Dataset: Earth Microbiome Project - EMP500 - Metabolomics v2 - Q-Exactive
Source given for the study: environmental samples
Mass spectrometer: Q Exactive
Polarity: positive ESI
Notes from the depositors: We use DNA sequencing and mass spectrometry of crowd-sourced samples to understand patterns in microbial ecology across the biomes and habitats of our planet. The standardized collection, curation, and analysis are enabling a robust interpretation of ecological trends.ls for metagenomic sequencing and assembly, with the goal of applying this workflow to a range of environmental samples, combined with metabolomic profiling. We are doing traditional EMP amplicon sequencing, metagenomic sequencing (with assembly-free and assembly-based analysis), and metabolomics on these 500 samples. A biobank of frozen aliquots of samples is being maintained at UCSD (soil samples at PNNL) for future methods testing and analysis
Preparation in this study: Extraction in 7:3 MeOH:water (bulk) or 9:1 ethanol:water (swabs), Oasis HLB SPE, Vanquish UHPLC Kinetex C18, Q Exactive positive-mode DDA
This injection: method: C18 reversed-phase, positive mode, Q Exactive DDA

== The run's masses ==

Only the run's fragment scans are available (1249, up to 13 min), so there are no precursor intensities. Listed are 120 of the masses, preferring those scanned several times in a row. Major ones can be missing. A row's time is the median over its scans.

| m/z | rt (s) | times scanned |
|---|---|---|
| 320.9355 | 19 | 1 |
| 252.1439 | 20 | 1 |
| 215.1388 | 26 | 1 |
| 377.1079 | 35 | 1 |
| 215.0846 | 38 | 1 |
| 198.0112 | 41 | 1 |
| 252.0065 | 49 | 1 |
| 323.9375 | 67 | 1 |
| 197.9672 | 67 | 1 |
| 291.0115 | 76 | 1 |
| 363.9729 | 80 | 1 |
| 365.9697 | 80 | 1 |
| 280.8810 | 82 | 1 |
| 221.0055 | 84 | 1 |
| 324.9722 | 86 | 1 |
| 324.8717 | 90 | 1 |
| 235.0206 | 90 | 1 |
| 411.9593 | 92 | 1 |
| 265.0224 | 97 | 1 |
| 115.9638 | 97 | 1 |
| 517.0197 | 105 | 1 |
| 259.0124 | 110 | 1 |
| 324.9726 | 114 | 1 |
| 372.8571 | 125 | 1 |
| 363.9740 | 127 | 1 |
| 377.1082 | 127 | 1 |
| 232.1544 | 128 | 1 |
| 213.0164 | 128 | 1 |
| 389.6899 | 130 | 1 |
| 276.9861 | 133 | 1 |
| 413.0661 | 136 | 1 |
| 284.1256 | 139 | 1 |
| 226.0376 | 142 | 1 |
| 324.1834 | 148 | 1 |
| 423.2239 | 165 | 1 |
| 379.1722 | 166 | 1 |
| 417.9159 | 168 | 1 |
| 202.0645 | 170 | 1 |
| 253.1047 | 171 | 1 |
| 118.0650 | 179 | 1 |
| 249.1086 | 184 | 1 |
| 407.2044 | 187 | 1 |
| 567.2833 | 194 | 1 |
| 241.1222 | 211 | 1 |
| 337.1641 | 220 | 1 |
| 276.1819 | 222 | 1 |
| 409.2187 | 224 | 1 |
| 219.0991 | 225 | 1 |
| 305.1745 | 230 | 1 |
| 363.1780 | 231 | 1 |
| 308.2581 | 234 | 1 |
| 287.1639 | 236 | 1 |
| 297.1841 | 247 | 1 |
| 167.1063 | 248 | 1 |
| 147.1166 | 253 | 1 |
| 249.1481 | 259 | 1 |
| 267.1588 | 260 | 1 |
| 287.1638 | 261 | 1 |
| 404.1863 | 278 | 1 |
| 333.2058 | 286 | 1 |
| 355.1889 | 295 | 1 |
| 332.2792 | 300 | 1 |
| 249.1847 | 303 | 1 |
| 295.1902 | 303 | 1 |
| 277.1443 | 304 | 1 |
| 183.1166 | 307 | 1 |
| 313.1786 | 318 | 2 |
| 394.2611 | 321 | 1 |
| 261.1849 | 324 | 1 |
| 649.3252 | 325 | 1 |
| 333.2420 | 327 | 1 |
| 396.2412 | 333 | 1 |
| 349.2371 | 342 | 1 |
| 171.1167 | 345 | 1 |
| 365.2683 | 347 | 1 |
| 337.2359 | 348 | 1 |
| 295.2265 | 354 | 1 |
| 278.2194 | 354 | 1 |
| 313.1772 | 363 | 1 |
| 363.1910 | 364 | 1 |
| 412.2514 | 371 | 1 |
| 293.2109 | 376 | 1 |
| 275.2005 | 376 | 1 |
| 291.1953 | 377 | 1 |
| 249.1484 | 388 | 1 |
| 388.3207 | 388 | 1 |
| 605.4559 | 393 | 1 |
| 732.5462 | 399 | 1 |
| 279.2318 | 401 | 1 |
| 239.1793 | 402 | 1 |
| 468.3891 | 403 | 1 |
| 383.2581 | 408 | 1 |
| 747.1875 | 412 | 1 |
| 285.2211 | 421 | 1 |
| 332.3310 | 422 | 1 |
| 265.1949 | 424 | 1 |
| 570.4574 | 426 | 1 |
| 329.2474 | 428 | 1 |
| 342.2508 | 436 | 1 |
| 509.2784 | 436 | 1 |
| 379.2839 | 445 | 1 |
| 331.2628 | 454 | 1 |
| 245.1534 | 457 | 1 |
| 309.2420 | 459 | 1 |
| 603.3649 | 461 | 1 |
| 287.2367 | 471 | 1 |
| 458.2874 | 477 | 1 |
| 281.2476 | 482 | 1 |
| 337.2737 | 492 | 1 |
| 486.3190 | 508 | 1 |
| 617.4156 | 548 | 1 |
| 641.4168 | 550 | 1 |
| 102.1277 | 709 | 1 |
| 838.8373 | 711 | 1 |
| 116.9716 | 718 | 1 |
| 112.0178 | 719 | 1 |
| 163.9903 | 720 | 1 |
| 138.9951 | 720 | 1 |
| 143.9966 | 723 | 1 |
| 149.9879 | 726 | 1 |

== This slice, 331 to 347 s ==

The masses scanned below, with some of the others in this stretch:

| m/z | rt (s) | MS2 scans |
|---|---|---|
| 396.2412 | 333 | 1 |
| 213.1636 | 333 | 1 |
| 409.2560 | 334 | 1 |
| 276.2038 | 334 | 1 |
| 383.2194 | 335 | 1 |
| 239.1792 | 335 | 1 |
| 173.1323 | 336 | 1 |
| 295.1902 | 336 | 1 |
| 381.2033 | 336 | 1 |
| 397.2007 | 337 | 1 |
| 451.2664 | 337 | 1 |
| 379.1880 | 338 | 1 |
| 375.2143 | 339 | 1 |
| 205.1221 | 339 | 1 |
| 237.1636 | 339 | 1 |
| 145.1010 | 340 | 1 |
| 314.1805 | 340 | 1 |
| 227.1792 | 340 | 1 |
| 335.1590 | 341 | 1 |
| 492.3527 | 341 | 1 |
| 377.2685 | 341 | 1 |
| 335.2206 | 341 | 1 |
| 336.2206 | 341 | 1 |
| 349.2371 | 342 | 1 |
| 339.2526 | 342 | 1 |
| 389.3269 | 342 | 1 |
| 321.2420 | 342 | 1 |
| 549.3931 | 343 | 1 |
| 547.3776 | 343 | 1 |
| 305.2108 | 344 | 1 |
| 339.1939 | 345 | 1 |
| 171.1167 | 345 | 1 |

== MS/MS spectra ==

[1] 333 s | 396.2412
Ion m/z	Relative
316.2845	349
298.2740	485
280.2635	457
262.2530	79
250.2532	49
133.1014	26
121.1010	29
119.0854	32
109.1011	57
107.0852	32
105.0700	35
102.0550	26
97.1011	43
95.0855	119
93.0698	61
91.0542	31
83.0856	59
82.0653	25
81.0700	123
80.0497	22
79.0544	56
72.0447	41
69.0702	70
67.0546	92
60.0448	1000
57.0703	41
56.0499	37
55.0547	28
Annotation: Best ion formula, uncertain: C18H38NO6S+. Estimated probability 0.70. Likely class: Organic sulfuric acids and derivatives.
Peak formulas, by exact mass:
- 316.2845 = C18H38NO3+ loss of SO3
- 298.2740 = C18H36NO2+ loss of H2O4S
- 250.2532 = C17H32N+
- 109.1011 = C8H13+
- 97.1011 = C7H13+
- 95.0855 = C7H11+
- 93.0698 = C7H9+
- 83.0856 = C6H11+
- 81.0700 = C6H9+
- 79.0544 = C6H7+
- 72.0447 = C3H6NO+
- 69.0702 = C5H9+
- 67.0546 = C5H7+
- 60.0448 = C2H6NO+
- 57.0703 = C4H9+
Possible structures for C18H37NO6S [M+H]+ (probability):
- CCCCCCCCCCCC=CCC(OS(=O)(=O)O)C(O)C(N)CO 0.10
- CC(C)CCCCCCCCC=CCC(OS(=O)(=O)O)C(O)C(N)CO 0.07
- none of these 0.83

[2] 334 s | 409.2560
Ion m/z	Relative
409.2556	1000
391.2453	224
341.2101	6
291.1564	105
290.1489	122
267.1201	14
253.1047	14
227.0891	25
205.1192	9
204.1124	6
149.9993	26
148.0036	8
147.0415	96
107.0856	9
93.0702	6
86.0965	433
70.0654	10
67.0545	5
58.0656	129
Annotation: Mass differences fit H2O to 391.2453. By mass alone: 86.0965 C5H12N+. Often a marker: 86.0965 (leucine or isoleucine immonium); isomers are possible. Formula: undetermined. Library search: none.

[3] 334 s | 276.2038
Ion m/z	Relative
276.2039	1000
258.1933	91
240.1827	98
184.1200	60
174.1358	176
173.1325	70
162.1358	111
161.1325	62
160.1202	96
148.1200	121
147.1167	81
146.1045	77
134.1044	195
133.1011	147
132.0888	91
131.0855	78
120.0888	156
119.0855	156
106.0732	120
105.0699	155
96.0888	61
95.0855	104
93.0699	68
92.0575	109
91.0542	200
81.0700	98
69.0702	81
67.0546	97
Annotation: Composition C18H27O2+; not identified further. The selected precursor is its M+1 isotope peak.

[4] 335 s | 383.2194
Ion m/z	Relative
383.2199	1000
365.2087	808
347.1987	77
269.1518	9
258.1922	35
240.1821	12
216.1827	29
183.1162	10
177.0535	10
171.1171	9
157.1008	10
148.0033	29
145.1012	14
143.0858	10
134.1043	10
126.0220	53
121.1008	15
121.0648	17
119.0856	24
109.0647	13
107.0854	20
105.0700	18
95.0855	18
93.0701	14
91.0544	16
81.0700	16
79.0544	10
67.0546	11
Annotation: [M+Na]+ of C22H32O4; best candidate, uncertain: Iloprost, CC#CCC(C)C(O)C=CC1C(O)CC2CC(=CCCCC(=O)O)CC21. Estimated probability 0.65.
Peak formulas, by exact mass:
- 383.2199 = precursor
- 365.2087 = C22H30NaO3+ loss of H2O
Possible structures for C22H32O4 [M+Na]+ (probability):
- Iloprost, CC#CCC(C)C(O)C=CC1C(O)CC2CC(=CCCCC(=O)O)CC21 0.65
- O=C(O)CCCC=C1CC2CC(O)C(C#CC(O)C3CCCCC3)C2C1 0.11
- CC#CCC(C)CC=C(O)C1C(O)CC2C=C(CCCCC(=O)O)CC21 0.04
- O=C(O)CCCC=C1CC2C1CCC(O)C2C#CCC1(O)CCCCC1 0.04
- none of these 0.16

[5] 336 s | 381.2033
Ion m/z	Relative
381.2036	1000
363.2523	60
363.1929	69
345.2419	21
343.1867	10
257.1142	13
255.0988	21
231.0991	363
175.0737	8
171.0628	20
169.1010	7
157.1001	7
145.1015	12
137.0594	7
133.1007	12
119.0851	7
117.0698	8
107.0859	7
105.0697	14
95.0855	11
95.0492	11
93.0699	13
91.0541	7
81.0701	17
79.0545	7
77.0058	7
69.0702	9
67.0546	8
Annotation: Likely formula C22H30O4 ([M+Na]+, ion C22H30NaO4+). Estimated probability 0.92.
Peak formulas, by exact mass:
- 381.2036 = precursor
- 363.1929 = C22H28NaO3+ loss of H2O
- 255.0988 = C14H16NaO3+
- 231.0991 = C12H16NaO3+
- 171.0628 = C6H12NaO4+
- 81.0701 = C6H9+

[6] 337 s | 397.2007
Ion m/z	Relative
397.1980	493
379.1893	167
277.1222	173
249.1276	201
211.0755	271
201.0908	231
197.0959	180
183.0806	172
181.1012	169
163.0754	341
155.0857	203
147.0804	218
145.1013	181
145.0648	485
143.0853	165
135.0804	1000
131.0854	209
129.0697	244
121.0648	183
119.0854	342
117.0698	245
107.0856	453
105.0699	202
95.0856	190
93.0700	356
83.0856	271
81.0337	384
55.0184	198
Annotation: Best ion formula, uncertain: C24H29O5+. Estimated probability 0.59.
Peak formulas, by exact mass:
- 397.1980 = precursor
- 379.1893 = C24H27O4+ loss of H2O
- 277.1222 = C19H17O2+
- 249.1276 = C18H17O+
- 211.0755 = C14H11O2+
- 201.0908 = C13H13O2+
- 197.0959 = C14H13O+
- 183.0806 = C13H11O+
- 181.1012 = C14H13+
- 163.0754 = C10H11O2+
- 155.0857 = C12H11+
- 147.0804 = C10H11O+
- 145.0648 = C10H9O+
- 143.0853 = C11H11+
- 135.0804 = C9H11O+
- 131.0854 = C10H11+
- 129.0697 = C10H9+
- 121.0648 = C8H9O+
- 119.0854 = C9H11+
- 117.0698 = C9H9+
- 107.0856 = C8H11+
- 105.0699 = C8H9+
- 95.0856 = C7H11+
- 93.0700 = C7H9+
- 83.0856 = C6H11+
- 81.0337 = C5H5O+
- 55.0184 = C3H3O+

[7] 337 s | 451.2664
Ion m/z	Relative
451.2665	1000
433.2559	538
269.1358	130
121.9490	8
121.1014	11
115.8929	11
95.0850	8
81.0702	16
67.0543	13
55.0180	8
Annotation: Mass differences fit H2O to 433.2559. Ranked ion formulas (unconfirmed): C23H40NaO7+, score 0.79. If right, neutral C23H40O7, [M+Na]+. If C23H40NaO7+: assigned product ions: 433.2559 C23H38NaO6+, 269.1358 C12H22NaO5+. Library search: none.

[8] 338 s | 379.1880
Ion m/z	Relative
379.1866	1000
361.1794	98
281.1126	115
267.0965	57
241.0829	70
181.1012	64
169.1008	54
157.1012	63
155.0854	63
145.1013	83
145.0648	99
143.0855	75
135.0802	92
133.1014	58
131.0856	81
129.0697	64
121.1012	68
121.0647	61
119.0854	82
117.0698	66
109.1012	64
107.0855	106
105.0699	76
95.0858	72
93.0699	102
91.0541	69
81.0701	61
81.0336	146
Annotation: Best ion formula, uncertain: C22H28NaO4+. Another ion of the same compound would help confirm this. Estimated probability 0.67.
Peak formulas, by exact mass:
- 379.1866 = precursor
- 241.0829 = C13H14NaO3+
- 181.1012 = C14H13+
- 169.1008 = C13H13+
- 157.1012 = C12H13+
- 155.0854 = C12H11+
- 145.0648 = C10H9O+
- 143.0855 = C11H11+
- 135.0802 = C9H11O+
- 133.1014 = C10H13+
- 131.0856 = C10H11+
- 129.0697 = C10H9+
- 121.1012 = C9H13+
- 121.0647 = C8H9O+
- 119.0854 = C9H11+
- 117.0698 = C9H9+
- 109.1012 = C8H13+
- 107.0855 = C8H11+
- 105.0699 = C8H9+
- 95.0858 = C7H11+
- 93.0699 = C7H9+
- 91.0541 = C7H7+
- 81.0701 = C6H9+
- 81.0336 = C5H5O+

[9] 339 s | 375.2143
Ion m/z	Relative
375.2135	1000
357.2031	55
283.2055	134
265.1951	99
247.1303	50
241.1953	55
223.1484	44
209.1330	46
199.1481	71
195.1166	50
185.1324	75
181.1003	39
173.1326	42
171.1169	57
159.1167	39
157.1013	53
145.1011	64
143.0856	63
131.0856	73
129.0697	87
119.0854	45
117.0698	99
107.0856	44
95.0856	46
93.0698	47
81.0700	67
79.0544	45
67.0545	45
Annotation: [M+Na]+ of C20H32O5; best candidate, uncertain: 15-keto Prostaglandin E1, CCCCCC(=O)C=CC1C(O)CC(=O)C1CCCCCCC(=O)O. Another ion of the same compound would help confirm this. Estimated probability 0.53.
Peak formulas, by exact mass:
- 375.2135 = precursor
- 357.2031 = C20H30NaO4+ loss of H2O
- 283.2055 = C20H27O+
- 247.1303 = C13H20NaO3+
- 241.1953 = C18H25+
- 223.1484 = C17H19+
- 199.1481 = C15H19+
- 195.1166 = C15H15+
- 185.1324 = C14H17+
- 181.1003 = C14H13+
- 173.1326 = C13H17+
- 171.1169 = C13H15+
- 159.1167 = C12H15+
- 157.1013 = C12H13+
- 143.0856 = C11H11+
- 131.0856 = C10H11+
- 129.0697 = C10H9+
- 119.0854 = C9H11+
- 117.0698 = C9H9+
- 107.0856 = C8H11+
- 95.0856 = C7H11+
- 93.0698 = C7H9+
- 81.0700 = C6H9+
- 79.0544 = C6H7+
- 67.0545 = C5H7+

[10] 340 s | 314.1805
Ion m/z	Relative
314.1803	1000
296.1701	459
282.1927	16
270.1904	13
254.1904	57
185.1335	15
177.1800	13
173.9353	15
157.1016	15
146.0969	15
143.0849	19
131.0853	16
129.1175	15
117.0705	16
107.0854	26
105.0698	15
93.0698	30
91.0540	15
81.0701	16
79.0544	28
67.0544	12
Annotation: Mass differences fit H2O to 296.1701. Ranked ion formulas (unconfirmed): C12H28NO8+, score 0.85. If right, neutral C12H27NO8, [M+H]+. If C12H28NO8+: assigned product ions: 296.1701 C12H26NO7+, 143.0849 C11H11+, 107.0854 C8H11+, 93.0698 C7H9+, 79.0544 C6H7+. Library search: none.

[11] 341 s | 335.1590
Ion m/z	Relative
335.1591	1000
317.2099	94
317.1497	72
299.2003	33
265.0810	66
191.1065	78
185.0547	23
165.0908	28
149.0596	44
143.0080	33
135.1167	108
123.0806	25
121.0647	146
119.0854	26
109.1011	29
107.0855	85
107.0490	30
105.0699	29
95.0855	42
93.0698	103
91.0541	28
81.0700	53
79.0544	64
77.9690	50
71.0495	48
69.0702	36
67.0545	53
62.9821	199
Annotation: By mass alone: 165.0908 C10H13O2+, 135.1167 C10H15+, 123.0806 C8H11O+, 121.0647 C8H9O+, 119.0854 C9H11+, 109.1011 C8H13+, 107.0855 C8H11+, 107.0490 C7H7O+, 105.0699 C8H9+, 95.0855 C7H11+, 93.0698 C7H9+, 91.0541 C7H7+, 81.0700 C6H9+, 79.0544 C6H7+, 71.0495 C4H7O+, 69.0702 C5H9+, 67.0545 C5H7+. Formula: undetermined. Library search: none.

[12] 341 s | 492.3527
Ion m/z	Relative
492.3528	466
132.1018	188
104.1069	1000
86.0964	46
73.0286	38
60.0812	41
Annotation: Best ion formula, uncertain: C25H50NO8+. Estimated probability 0.57.
Peak formulas, by exact mass:
- 492.3528 = precursor
- 132.1018 = C6H14NO2+
- 104.1069 = C5H14NO+
- 86.0964 = C5H12N+
- 60.0812 = C3H10N+

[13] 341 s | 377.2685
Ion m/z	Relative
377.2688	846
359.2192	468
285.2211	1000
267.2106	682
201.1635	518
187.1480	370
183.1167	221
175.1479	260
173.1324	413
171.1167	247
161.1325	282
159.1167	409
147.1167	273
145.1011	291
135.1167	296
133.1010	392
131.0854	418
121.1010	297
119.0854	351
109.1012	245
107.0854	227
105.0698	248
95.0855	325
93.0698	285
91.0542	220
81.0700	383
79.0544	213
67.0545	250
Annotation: Likely the lipid MG 20:5 (C23H36O4, [M+H]+). Estimated probability 0.81.
Peak formulas, by exact mass:
- 377.2688 = precursor
- 285.2211 = C20H29O+ loss of C3H8O3
- 267.2106 = C20H27+
- 201.1635 = C15H21+
- 187.1480 = C14H19+
- 183.1167 = C14H15+
- 175.1479 = C13H19+
- 173.1324 = C13H17+
- 171.1167 = C13H15+
- 161.1325 = C12H17+
- 159.1167 = C12H15+
- 147.1167 = C11H15+
- 135.1167 = C10H15+
- 133.1010 = C10H13+
- 131.0854 = C10H11+
- 121.1010 = C9H13+
- 119.0854 = C9H11+
- 109.1012 = C8H13+
- 107.0854 = C8H11+
- 105.0698 = C8H9+
- 95.0855 = C7H11+
- 93.0698 = C7H9+
- 91.0542 = C7H7+
- 81.0700 = C6H9+
- 79.0544 = C6H7+
- 67.0545 = C5H7+

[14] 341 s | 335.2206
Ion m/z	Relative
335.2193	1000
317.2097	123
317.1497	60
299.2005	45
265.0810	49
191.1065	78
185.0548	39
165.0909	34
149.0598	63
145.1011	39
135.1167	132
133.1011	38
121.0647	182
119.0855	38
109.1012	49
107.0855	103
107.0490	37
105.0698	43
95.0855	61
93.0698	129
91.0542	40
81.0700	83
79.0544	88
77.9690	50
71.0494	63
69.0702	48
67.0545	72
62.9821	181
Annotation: Best ion formula, uncertain: C18H32NaO4+. Estimated probability 0.64.
Peak formulas, by exact mass:
- 335.2193 = precursor
- 165.0909 = C10H13O2+
- 149.0598 = C9H9O2+
- 135.1167 = C10H15+
- 133.1011 = C10H13+
- 121.0647 = C8H9O+
- 119.0855 = C9H11+
- 109.1012 = C8H13+
- 107.0855 = C8H11+
- 107.0490 = C7H7O+
- 105.0698 = C8H9+
- 95.0855 = C7H11+
- 93.0698 = C7H9+
- 91.0542 = C7H7+
- 81.0700 = C6H9+
- 79.0544 = C6H7+
- 71.0494 = C4H7O+
- 69.0702 = C5H9+
- 67.0545 = C5H7+

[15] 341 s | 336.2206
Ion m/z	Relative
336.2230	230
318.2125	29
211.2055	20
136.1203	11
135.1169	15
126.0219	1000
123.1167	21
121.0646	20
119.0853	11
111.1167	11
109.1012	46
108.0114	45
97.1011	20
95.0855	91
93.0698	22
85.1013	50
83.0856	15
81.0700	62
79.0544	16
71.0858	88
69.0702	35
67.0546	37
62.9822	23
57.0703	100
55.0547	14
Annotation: Likely formula C16H33NO4S ([M+H]+, ion C16H34NO4S+). Estimated probability 0.84.
Peak formulas, by exact mass:
- 336.2230 = precursor
- 126.0219 = C2H8NO3S+
- 109.1012 = C8H13+
- 108.0114 = C2H6NO2S+
- 95.0855 = C7H11+
- 85.1013 = C6H13+
- 81.0700 = C6H9+
- 71.0858 = C5H11+
- 57.0703 = C4H9+
Possible structures for C16H33NO4S [M+H]+ (probability):
- N-tetradecanoyl-taurine, CCCCCCCCCCCCCC(=O)NCCS(=O)(=O)O 0.49
- none of these 0.51

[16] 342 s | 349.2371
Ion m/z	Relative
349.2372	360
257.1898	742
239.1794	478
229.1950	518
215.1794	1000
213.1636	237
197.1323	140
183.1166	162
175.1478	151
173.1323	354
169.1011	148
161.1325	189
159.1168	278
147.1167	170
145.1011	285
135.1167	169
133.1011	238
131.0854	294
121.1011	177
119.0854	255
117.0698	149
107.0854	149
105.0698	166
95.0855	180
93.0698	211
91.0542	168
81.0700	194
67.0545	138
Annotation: Composition C21H33O4+; not identified further. Estimated probability 1.00.
Peak formulas, by exact mass:
- 349.2372 = precursor
- 257.1898 = C18H25O+ loss of C3H8O3
- 239.1794 = C18H23+
- 229.1950 = C17H25+
- 215.1794 = C16H23+
- 213.1636 = C16H21+
- 183.1166 = C14H15+
- 175.1478 = C13H19+
- 173.1323 = C13H17+
- 169.1011 = C13H13+
- 161.1325 = C12H17+
- 159.1168 = C12H15+
- 147.1167 = C11H15+
- 135.1167 = C10H15+
- 133.1011 = C10H13+
- 131.0854 = C10H11+
- 121.1011 = C9H13+
- 119.0854 = C9H11+
- 117.0698 = C9H9+
- 107.0854 = C8H11+
- 105.0698 = C8H9+
- 95.0855 = C7H11+
- 93.0698 = C7H9+
- 91.0542 = C7H7+
- 81.0700 = C6H9+
- 67.0545 = C5H7+

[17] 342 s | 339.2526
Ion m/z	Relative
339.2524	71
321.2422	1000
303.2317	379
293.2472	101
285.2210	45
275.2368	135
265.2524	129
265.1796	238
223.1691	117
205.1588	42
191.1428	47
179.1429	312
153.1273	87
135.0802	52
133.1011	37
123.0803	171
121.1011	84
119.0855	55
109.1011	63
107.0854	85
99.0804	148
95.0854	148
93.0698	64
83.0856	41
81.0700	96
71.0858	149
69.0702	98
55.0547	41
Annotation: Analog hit: FA 18:2;O | [M+H]+ | delta +42.0106 | +C2H2O. 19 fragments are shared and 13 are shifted. That gives C20H34O4 ([M+H]+). The scaffold is a hypothesis.
Peak formulas, by exact mass:
- 339.2524 = precursor
- 321.2422 = C20H33O3+ loss of H2O
- 303.2317 = C20H31O2+ loss of 2 H2O
- 293.2472 = C19H33O2+ loss of CH2O2
- 285.2210 = C20H29O+ loss of 3 H2O
- 275.2368 = C19H31O+ loss of CH2O2 + H2O
- 265.1796 = C16H25O3+ loss of C4H10O
- 223.1691 = C14H23O2+
- 205.1588 = C14H21O+
- 191.1428 = C13H19O+
- 179.1429 = C12H19O+
- 153.1273 = C10H17O+
- 135.0802 = C9H11O+
- 133.1011 = C10H13+
- 123.0803 = C8H11O+
- 121.1011 = C9H13+
- 119.0855 = C9H11+
- 109.1011 = C8H13+
- 107.0854 = C8H11+
- 99.0804 = C6H11O+
- 95.0854 = C7H11+
- 93.0698 = C7H9+
- 83.0856 = C6H11+
- 81.0700 = C6H9+

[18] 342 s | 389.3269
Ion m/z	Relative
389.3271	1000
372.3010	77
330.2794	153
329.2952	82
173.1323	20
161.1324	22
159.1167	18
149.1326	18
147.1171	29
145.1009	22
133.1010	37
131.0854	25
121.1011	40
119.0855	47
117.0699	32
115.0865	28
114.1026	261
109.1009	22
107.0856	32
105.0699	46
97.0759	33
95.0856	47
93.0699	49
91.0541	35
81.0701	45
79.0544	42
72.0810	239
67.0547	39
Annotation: Best ion formula, uncertain: C23H41N4O+. Estimated probability 0.70.
Peak formulas, by exact mass:
- 389.3271 = precursor
- 372.3010 = C23H38N3O+ loss of NH3
- 330.2794 = C22H36NO+ loss of CH5N3
- 329.2952 = C22H37N2+ loss of CH4N2O
- 173.1323 = C13H17+
- 161.1324 = C12H17+
- 159.1167 = C12H15+
- 149.1326 = C11H17+
- 147.1171 = C11H15+
- 133.1010 = C10H13+
- 131.0854 = C10H11+
- 121.1011 = C9H13+
- 119.0855 = C9H11+
- 117.0699 = C9H9+
- 115.0865 = C5H11N2O+
- 114.1026 = C5H12N3+
- 109.1009 = C8H13+
- 107.0856 = C8H11+
- 105.0699 = C8H9+
- 97.0759 = C5H9N2+
- 95.0856 = C7H11+
- 93.0699 = C7H9+
- 91.0541 = C7H7+
- 81.0701 = C6H9+
- 79.0544 = C6H7+
- 72.0810 = C4H10N+
- 67.0547 = C5H7+

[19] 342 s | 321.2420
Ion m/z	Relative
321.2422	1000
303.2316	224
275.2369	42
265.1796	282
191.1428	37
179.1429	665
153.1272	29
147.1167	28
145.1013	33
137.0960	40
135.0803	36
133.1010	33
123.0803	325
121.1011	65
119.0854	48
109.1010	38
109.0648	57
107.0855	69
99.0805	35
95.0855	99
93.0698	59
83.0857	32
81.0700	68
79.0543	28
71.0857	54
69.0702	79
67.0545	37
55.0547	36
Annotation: Composition C20H33O3+; not identified further. Estimated probability 1.00.
Peak formulas, by exact mass:
- 321.2422 = precursor
- 303.2316 = C20H31O2+ loss of H2O
- 275.2369 = C19H31O+ loss of CH2O2
- 265.1796 = C16H25O3+ loss of C4H8
- 191.1428 = C13H19O+
- 179.1429 = C12H19O+
- 153.1272 = C10H17O+
- 147.1167 = C11H15+
- 137.0960 = C9H13O+
- 135.0803 = C9H11O+
- 133.1010 = C10H13+
- 123.0803 = C8H11O+
- 121.1011 = C9H13+
- 119.0854 = C9H11+
- 109.1010 = C8H13+
- 109.0648 = C7H9O+
- 107.0855 = C8H11+
- 99.0805 = C6H11O+
- 95.0855 = C7H11+
- 93.0698 = C7H9+
- 83.0857 = C6H11+
- 81.0700 = C6H9+
- 79.0543 = C6H7+
- 71.0857 = C5H11+
- 69.0702 = C5H9+
- 67.0545 = C5H7+
- 55.0547 = C4H7+

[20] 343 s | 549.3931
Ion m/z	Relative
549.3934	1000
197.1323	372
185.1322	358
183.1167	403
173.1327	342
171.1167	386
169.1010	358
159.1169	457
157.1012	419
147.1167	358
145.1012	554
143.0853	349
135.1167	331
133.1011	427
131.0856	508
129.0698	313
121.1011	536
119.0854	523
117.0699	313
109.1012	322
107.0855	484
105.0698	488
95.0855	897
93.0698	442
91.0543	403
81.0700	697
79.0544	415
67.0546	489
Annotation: Best formula C36H52O4 as [M+H]+; not identified further.
Peak formulas, by exact mass:
- 549.3934 = precursor
- 197.1323 = C15H17+
- 185.1322 = C14H17+
- 183.1167 = C14H15+
- 173.1327 = C13H17+
- 171.1167 = C13H15+
- 169.1010 = C13H13+
- 159.1169 = C12H15+
- 157.1012 = C12H13+
- 147.1167 = C11H15+
- 143.0853 = C11H11+
- 135.1167 = C10H15+
- 133.1011 = C10H13+
- 131.0856 = C10H11+
- 129.0698 = C10H9+
- 121.1011 = C9H13+
- 119.0854 = C9H11+
- 117.0699 = C9H9+
- 109.1012 = C8H13+
- 107.0855 = C8H11+
- 105.0698 = C8H9+
- 95.0855 = C7H11+
- 93.0698 = C7H9+
- 91.0543 = C7H7+
- 81.0700 = C6H9+
- 79.0544 = C6H7+
- 67.0546 = C5H7+

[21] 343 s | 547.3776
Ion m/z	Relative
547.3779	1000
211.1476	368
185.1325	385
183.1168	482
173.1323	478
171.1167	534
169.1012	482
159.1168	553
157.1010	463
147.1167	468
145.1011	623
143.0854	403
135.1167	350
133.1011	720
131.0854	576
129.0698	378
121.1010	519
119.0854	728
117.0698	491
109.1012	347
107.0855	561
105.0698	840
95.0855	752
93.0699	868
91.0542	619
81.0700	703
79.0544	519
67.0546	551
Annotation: Formula only (level 4): C36H50O4, [M+H]+.
Peak formulas, by exact mass:
- 547.3779 = precursor
- 211.1476 = C16H19+
- 185.1325 = C14H17+
- 183.1168 = C14H15+
- 173.1323 = C13H17+
- 171.1167 = C13H15+
- 169.1012 = C13H13+
- 159.1168 = C12H15+
- 157.1010 = C12H13+
- 147.1167 = C11H15+
- 143.0854 = C11H11+
- 135.1167 = C10H15+
- 133.1011 = C10H13+
- 131.0854 = C10H11+
- 129.0698 = C10H9+
- 121.1010 = C9H13+
- 119.0854 = C9H11+
- 117.0698 = C9H9+
- 109.1012 = C8H13+
- 107.0855 = C8H11+
- 105.0698 = C8H9+
- 95.0855 = C7H11+
- 93.0699 = C7H9+
- 91.0542 = C7H7+
- 81.0700 = C6H9+
- 79.0544 = C6H7+
- 67.0546 = C5H7+

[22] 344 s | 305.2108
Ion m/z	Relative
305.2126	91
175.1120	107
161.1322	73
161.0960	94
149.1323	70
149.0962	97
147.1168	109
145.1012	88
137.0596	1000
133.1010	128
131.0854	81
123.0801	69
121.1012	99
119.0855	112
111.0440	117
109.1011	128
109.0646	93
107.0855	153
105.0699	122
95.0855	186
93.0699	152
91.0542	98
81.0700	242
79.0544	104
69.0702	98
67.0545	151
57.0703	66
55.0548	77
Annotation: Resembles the [M+H-H2O]+ spectrum of FA 18:4;O (m/z 275.2006); the precursor differs by +CH2O. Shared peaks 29, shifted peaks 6. That gives C19H29O3+. Treat the relationship as a lead only.
Peak formulas, by exact mass:
- 305.2126 = precursor
- 175.1120 = C12H15O+
- 161.1322 = C12H17+
- 161.0960 = C11H13O+
- 149.0962 = C10H13O+
- 147.1168 = C11H15+
- 137.0596 = C8H9O2+
- 133.1010 = C10H13+
- 131.0854 = C10H11+
- 123.0801 = C8H11O+
- 121.1012 = C9H13+
- 119.0855 = C9H11+
- 109.1011 = C8H13+
- 109.0646 = C7H9O+
- 107.0855 = C8H11+
- 105.0699 = C8H9+
- 95.0855 = C7H11+
- 93.0699 = C7H9+
- 91.0542 = C7H7+
- 81.0700 = C6H9+
- 79.0544 = C6H7+
- 69.0702 = C5H9+
- 67.0545 = C5H7+
- 55.0548 = C4H7+

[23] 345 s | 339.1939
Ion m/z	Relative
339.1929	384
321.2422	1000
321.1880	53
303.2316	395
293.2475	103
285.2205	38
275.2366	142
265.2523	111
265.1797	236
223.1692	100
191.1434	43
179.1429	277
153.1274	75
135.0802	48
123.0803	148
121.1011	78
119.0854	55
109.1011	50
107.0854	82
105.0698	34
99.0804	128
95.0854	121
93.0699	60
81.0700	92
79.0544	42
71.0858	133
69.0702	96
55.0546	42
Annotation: Best ion formula, uncertain: C20H28NaO3+. This scan alone may not settle the call. Some main peaks are unassigned, so the spectrum may be mixed.

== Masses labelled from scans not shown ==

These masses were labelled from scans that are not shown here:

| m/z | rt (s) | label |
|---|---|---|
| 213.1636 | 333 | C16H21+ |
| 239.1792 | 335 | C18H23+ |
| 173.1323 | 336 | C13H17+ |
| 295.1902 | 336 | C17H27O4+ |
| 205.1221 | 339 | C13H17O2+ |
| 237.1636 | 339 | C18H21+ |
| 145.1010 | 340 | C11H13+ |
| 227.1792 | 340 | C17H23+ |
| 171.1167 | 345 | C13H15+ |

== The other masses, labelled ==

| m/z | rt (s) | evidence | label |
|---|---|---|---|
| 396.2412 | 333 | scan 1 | tentatively C18H38NO6S+ |
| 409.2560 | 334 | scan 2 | unassigned |
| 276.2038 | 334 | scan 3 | perhaps an isotope peak of C18H27O2+ |
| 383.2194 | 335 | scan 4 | tentatively Iloprost, C22H32O4 [M+Na]+ |
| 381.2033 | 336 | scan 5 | probably C22H30O4 [M+Na]+ |
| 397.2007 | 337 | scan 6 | tentatively C24H29O5+ |
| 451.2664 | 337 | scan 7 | unassigned |
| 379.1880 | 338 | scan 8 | tentatively C22H28NaO4+ |
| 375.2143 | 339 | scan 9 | tentatively 15-keto Prostaglandin E1, C20H32O5 [M+Na]+ |
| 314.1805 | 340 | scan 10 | unassigned |
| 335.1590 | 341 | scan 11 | unassigned |
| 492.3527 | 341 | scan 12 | tentatively C25H50NO8+ |
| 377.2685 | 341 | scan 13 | likely MG 20:5, C23H36O4 [M+H]+ |
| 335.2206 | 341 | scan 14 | tentatively C18H32NaO4+ |
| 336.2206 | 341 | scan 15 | probably C16H33NO4S [M+H]+ |
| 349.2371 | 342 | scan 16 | C21H33O4+ |
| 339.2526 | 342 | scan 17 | probably C20H34O4 [M+H]+ |
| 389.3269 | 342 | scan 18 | tentatively C23H41N4O+ |
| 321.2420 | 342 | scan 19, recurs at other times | C20H33O3+ (perhaps background, or a peak's tail) |
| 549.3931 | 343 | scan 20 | probably C36H52O4 [M+H]+ |
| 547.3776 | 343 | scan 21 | probably C36H50O4 [M+H]+ |
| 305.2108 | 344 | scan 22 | C19H29O3+ |
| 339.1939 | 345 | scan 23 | tentatively C20H28NaO3+ (the spectrum may be mixed) |